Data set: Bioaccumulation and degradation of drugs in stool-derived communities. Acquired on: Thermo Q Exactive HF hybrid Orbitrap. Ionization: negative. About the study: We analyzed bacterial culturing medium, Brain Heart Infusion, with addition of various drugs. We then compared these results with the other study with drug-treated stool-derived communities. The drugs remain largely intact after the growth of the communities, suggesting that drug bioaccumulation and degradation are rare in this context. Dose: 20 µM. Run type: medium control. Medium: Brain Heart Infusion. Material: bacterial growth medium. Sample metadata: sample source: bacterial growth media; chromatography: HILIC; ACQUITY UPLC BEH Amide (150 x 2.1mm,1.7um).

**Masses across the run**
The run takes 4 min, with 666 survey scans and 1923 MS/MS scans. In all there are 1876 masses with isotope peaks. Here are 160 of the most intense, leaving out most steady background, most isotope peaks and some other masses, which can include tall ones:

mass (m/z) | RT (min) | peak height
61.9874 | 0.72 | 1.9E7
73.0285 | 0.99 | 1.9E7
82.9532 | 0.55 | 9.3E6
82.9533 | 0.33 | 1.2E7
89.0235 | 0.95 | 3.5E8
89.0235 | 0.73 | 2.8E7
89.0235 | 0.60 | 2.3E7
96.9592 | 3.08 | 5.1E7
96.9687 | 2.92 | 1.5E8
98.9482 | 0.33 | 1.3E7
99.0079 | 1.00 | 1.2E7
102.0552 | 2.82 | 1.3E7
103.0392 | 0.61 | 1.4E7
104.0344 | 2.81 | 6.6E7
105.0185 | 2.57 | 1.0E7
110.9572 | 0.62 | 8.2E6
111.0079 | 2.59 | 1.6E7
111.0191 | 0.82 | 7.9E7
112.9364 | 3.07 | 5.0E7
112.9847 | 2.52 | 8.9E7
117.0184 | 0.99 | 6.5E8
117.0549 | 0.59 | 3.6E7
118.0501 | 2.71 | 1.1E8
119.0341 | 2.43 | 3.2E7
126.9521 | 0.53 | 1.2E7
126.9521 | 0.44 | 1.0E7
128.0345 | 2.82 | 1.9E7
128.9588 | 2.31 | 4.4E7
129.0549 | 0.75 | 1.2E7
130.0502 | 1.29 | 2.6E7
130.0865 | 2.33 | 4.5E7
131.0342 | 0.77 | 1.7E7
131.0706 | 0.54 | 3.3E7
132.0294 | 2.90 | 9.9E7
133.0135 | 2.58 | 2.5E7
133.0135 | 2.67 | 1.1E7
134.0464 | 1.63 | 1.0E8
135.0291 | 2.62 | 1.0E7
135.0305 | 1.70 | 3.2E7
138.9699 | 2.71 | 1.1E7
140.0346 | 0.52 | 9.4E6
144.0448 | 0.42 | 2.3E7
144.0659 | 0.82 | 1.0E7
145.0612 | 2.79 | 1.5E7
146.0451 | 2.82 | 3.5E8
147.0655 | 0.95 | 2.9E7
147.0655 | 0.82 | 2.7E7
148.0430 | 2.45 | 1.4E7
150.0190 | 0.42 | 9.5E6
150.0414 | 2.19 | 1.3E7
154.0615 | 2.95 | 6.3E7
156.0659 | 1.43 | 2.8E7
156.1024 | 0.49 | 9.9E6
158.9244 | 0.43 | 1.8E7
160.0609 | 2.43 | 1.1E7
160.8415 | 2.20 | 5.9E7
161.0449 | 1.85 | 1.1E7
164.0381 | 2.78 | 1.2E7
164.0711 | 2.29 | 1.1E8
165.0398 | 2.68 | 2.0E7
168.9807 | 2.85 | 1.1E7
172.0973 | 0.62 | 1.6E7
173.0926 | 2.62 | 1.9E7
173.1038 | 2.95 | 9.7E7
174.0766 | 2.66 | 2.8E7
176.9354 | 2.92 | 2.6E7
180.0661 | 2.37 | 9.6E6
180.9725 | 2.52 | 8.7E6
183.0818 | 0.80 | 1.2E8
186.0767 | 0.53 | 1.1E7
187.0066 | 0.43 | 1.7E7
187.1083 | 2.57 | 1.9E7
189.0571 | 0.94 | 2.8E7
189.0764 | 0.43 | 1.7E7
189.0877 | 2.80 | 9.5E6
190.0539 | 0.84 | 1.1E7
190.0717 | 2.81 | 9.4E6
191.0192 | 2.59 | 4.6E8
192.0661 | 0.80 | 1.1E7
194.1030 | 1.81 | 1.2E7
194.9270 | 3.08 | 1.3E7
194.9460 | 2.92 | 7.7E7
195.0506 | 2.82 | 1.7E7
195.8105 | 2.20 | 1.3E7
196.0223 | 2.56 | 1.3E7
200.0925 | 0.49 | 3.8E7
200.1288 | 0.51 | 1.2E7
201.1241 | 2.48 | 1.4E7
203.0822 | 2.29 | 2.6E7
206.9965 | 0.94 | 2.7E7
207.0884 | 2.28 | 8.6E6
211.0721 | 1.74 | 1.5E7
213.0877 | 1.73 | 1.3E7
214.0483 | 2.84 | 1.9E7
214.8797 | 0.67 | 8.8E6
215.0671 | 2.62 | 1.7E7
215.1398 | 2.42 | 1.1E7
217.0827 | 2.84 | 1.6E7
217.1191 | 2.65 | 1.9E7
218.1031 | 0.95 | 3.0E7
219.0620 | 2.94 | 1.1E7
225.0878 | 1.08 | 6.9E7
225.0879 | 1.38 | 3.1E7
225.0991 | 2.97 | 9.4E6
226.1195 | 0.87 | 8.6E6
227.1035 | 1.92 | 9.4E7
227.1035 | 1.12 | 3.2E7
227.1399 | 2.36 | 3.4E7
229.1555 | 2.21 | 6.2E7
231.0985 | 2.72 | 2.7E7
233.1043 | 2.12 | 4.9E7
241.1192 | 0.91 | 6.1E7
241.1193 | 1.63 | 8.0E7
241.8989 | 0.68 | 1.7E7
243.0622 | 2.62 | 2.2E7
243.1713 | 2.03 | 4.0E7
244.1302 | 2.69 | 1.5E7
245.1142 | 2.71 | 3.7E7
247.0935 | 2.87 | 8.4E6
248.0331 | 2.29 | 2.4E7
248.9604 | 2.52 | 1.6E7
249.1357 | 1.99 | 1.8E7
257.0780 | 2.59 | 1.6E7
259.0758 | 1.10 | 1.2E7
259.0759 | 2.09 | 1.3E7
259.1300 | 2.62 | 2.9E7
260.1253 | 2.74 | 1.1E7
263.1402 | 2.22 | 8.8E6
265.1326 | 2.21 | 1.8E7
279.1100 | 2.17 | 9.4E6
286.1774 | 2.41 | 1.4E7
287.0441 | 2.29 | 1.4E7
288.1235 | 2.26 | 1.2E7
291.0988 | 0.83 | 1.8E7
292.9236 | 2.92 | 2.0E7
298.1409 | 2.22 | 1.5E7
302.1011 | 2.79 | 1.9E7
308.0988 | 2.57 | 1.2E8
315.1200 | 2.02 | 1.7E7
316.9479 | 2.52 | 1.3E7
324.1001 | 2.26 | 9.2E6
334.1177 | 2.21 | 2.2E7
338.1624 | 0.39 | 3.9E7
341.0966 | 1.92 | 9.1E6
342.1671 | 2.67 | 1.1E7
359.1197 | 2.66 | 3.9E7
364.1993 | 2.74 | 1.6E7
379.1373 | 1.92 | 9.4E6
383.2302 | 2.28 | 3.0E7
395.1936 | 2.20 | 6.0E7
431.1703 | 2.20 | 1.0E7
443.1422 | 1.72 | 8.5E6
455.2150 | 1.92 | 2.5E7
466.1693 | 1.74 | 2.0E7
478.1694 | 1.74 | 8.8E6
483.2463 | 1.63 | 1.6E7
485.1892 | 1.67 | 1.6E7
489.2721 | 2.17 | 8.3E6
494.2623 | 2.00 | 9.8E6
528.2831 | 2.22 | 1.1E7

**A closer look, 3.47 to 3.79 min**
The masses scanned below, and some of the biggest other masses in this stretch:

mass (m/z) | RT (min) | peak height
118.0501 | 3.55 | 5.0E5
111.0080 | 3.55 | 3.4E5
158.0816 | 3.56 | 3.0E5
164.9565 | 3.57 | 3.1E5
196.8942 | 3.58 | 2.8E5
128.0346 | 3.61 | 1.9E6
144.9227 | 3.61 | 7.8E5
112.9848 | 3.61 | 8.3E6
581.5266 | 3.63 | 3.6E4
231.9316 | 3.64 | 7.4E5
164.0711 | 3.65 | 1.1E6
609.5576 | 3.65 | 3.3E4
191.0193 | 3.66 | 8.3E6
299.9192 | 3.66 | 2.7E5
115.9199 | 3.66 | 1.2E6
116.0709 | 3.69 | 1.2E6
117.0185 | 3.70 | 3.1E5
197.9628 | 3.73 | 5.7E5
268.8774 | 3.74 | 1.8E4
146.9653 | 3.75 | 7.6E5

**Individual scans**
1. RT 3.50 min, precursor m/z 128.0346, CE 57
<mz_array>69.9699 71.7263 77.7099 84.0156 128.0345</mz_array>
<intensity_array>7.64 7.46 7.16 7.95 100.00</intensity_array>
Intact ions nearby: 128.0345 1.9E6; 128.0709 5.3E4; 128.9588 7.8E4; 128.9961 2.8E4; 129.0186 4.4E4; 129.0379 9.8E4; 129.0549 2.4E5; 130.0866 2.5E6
The ion is C5H6NO3-. This scan alone may not settle the call.

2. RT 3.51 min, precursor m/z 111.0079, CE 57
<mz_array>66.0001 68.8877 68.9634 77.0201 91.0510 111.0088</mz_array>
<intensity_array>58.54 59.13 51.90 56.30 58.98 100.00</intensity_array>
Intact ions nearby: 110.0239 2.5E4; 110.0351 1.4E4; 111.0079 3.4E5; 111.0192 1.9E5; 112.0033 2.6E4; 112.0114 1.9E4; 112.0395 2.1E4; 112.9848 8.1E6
Ion formula probably C5H3O3-. This scan alone may not settle the call. Much of the strong signal is not assigned to this ion.

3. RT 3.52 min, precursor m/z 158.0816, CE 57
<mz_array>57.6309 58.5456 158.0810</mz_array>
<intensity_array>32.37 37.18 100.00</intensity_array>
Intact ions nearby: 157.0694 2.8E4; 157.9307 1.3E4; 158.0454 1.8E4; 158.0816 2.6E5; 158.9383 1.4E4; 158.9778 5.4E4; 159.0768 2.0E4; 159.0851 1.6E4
Ion formula probably C7H12NO3-. This scan alone may not settle the call.

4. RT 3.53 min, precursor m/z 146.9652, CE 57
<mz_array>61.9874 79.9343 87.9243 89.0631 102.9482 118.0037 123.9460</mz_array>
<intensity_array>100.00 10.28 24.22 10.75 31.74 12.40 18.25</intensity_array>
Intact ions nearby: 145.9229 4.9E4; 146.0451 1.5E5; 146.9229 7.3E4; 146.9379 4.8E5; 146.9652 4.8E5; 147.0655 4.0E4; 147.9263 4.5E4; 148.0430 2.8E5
Likely inorganic or metal-containing ion. This scan alone may not settle the call. The spectrum may be mixed.

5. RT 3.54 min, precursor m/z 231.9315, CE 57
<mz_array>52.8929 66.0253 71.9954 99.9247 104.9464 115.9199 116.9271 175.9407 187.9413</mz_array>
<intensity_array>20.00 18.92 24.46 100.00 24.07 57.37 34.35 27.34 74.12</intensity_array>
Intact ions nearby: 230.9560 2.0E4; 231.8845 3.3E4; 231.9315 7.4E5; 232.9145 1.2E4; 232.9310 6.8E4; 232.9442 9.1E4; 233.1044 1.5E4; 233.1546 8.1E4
Likely inorganic or metal-containing ion.

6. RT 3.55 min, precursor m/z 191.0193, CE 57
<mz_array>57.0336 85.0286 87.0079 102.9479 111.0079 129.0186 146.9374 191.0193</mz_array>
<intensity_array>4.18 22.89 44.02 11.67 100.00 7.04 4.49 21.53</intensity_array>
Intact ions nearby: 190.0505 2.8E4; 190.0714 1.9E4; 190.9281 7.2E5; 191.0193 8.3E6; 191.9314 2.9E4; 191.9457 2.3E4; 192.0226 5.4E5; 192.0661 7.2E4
Level 2: Citric acid | C6H8O7 | [M-H]- | O=C(O)CC(O)(CC(=O)O)C(=O)O.
Peak formulas, by exact mass:
57.0336 C3H5O-
85.0286 C4H5O2-
87.0079 C3H3O3-
111.0079 C5H3O3-
129.0186 C5H5O4-
191.0193 precursor

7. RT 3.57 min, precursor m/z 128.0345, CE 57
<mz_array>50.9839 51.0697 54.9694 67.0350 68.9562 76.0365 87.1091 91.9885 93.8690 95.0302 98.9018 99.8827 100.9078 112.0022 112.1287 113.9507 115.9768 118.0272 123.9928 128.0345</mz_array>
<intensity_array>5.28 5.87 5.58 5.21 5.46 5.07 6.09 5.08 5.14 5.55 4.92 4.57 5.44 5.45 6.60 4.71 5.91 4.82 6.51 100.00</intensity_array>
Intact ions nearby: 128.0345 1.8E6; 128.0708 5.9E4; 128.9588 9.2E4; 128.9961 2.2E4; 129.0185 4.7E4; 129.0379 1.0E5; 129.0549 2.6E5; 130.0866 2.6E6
Ion formula probably C5H6NO3-. This scan alone may not settle the call.

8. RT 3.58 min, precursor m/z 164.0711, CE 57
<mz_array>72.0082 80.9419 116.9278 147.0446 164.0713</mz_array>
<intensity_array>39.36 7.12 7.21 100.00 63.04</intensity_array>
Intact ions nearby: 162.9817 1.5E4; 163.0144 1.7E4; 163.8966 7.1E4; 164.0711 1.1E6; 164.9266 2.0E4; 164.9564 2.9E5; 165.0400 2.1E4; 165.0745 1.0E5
[M-H]- of C9H11NO2, probably Phenylalanine, NC(Cc1ccccc1)C(=O)O.
Peak formulas, by exact mass:
72.0082 C2H2NO2-
147.0446 C9H7O2-
164.0713 precursor
Candidates for C9H11NO2 [M-H]-, with the chance of each:
Phenylalanine, NC(Cc1ccccc1)C(=O)O, p=0.75
not listed, p=0.25

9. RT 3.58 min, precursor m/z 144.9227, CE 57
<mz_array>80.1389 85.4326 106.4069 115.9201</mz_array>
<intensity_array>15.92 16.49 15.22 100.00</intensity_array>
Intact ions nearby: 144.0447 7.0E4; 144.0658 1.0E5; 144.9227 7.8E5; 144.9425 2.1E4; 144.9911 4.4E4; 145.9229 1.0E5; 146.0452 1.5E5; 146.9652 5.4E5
Probably not a sample metabolite as such: iron adduct ion, FeC2HO4-. This scan alone may not settle the call.

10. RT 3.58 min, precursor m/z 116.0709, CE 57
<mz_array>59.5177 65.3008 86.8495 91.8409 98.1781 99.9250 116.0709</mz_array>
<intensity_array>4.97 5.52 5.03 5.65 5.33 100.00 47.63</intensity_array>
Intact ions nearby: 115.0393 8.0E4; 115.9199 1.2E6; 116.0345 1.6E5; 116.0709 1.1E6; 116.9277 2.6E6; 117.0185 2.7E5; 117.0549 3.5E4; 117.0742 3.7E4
Ion formula probably C5H10NO2-. This scan alone may not settle the call. The spectrum may be mixed.

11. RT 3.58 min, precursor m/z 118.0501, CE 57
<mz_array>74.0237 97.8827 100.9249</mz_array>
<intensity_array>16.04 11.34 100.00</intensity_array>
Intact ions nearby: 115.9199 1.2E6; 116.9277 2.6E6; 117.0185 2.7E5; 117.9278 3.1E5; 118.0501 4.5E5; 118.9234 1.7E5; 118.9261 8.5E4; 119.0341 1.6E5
Ion formula probably C4H8NO3-.

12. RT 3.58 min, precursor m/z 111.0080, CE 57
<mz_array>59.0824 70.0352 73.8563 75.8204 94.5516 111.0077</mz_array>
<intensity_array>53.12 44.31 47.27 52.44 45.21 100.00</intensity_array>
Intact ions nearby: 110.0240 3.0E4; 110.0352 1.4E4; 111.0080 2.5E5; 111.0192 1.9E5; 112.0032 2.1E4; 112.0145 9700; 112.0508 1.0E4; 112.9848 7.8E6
Ion formula probably C5H3O3-. This scan alone may not settle the call. Much of the strong signal is not assigned to this ion.

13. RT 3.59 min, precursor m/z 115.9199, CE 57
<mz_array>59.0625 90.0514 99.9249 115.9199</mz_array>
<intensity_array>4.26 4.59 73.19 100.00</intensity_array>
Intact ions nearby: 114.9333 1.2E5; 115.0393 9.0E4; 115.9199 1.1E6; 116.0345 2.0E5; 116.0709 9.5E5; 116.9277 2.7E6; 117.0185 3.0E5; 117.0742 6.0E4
Likely inorganic or metal-containing ion. This scan alone may not settle the call. The spectrum may be mixed.

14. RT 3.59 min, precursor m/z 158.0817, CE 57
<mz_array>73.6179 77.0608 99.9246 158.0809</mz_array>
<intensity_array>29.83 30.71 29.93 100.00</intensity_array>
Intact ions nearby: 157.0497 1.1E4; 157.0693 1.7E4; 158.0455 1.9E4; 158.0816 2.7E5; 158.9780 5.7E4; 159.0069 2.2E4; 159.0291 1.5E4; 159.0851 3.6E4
Ion formula probably C7H12NO3-. This scan alone may not settle the call.

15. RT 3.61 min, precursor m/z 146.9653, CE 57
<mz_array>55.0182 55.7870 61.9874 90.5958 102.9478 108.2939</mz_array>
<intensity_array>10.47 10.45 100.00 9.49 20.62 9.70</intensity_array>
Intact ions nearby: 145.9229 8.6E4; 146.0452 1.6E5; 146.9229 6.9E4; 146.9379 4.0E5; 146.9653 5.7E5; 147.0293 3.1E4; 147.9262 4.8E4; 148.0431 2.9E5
Likely inorganic or metal-containing ion. This scan alone may not settle the call. The spectrum may be mixed.

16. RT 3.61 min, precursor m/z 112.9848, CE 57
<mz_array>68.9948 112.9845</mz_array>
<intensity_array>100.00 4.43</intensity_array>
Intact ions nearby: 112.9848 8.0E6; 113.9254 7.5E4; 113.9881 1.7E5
[M-H]- of C2HF3O2, probably Trifluoroacetic acid, O=C(O)C(F)(F)F. This scan alone may not settle the call.
Peak formulas, by exact mass:
68.9948 CF3-
112.9845 precursor
Candidates for C2HF3O2 [M-H]-, with the chance of each:
Trifluoroacetic acid, O=C(O)C(F)(F)F, p=0.77
not listed, p=0.23

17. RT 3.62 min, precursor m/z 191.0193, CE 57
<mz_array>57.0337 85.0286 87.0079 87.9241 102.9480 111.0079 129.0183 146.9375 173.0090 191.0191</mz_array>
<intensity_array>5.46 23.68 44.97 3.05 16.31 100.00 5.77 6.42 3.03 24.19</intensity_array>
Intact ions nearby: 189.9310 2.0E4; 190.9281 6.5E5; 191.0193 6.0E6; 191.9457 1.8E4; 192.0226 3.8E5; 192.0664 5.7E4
Neutral formula C6H8O7 ([M-H]-); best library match Citric acid, SMILES O=C(O)C(O)(CC(=O)O)CC(=O)O.
Peak formulas, by exact mass:
57.0337 C3H5O-
85.0286 C4H5O2-
87.0079 C3H3O3-
111.0079 C5H3O3-
129.0183 C5H5O4-
173.0090 C6H5O6-
191.0191 precursor

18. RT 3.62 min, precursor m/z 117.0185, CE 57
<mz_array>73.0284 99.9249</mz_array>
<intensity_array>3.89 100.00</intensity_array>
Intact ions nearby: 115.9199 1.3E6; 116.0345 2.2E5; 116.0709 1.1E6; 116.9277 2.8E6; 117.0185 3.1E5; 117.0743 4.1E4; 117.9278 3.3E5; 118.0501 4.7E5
The ion is C4H5O4-. The spectrum may be mixed.

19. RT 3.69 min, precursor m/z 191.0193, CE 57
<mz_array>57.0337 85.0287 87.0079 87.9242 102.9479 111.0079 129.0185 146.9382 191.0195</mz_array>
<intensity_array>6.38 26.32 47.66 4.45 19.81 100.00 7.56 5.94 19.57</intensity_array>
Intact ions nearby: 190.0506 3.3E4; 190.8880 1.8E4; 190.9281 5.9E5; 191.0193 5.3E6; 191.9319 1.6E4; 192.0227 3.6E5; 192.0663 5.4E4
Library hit: Citric acid; C6H8O7; [M-H]-; O=C(O)CC(O)(CC(=O)O)C(=O)O.
Peak formulas, by exact mass:
57.0337 C3H5O-
85.0287 C4H5O2-
87.0079 C3H3O3-
111.0079 C5H3O3-
129.0185 C5H5O4-
191.0195 precursor

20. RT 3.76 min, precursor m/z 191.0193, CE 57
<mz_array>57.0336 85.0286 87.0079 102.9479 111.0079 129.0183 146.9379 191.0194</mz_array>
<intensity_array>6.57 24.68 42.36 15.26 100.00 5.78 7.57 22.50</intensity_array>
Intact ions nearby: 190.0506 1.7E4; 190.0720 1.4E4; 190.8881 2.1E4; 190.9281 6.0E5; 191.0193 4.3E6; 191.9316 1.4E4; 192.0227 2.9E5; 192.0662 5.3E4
Citric acid, C6H8O7, [M-H]-, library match (level 2). SMILES O=C(O)CC(O)(CC(=O)O)C(=O)O.
Peak formulas, by exact mass:
57.0336 C3H5O-
85.0286 C4H5O2-
87.0079 C3H3O3-
111.0079 C5H3O3-
129.0183 C5H5O4-
191.0194 precursor

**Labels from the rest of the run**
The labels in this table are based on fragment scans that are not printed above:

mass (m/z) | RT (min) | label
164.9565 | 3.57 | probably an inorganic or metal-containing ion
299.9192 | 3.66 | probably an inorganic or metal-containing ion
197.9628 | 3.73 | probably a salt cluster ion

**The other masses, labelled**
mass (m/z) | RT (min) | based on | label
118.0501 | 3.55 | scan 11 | tentatively C4H8NO3-
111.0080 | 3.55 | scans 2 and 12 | tentatively C5H3O3- (the spectrum may be mixed)
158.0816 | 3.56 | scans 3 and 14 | tentatively C7H12NO3-
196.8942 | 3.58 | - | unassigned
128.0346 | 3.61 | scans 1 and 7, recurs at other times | probably C5H6NO3- (perhaps background, or a peak's tail)
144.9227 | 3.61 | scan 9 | probably an iron adduct ion
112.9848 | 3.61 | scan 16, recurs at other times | likely Trifluoroacetic acid, C2HF3O2 [M-H]-, usually a lab contaminant (perhaps background, or a peak's tail)
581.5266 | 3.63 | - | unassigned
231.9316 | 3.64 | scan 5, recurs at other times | probably an inorganic or metal-containing ion (perhaps background, or a peak's tail)
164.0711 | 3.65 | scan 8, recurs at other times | likely Phenylalanine, C9H11NO2 [M-H]- (perhaps background, or a peak's tail)
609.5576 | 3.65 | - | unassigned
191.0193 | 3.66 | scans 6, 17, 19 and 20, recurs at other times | putatively Citric acid, C6H8O7 [M-H]- (perhaps background, or a peak's tail)
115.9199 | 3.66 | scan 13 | probably an inorganic or metal-containing ion
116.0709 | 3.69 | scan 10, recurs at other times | tentatively C5H10NO2- (the spectrum may be mixed) (perhaps background, or a peak's tail)
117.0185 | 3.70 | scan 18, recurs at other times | probably C4H5O4- (the spectrum may be mixed) (perhaps background, or a peak's tail)
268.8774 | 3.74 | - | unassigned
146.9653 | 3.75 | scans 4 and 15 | probably an inorganic or metal-containing ion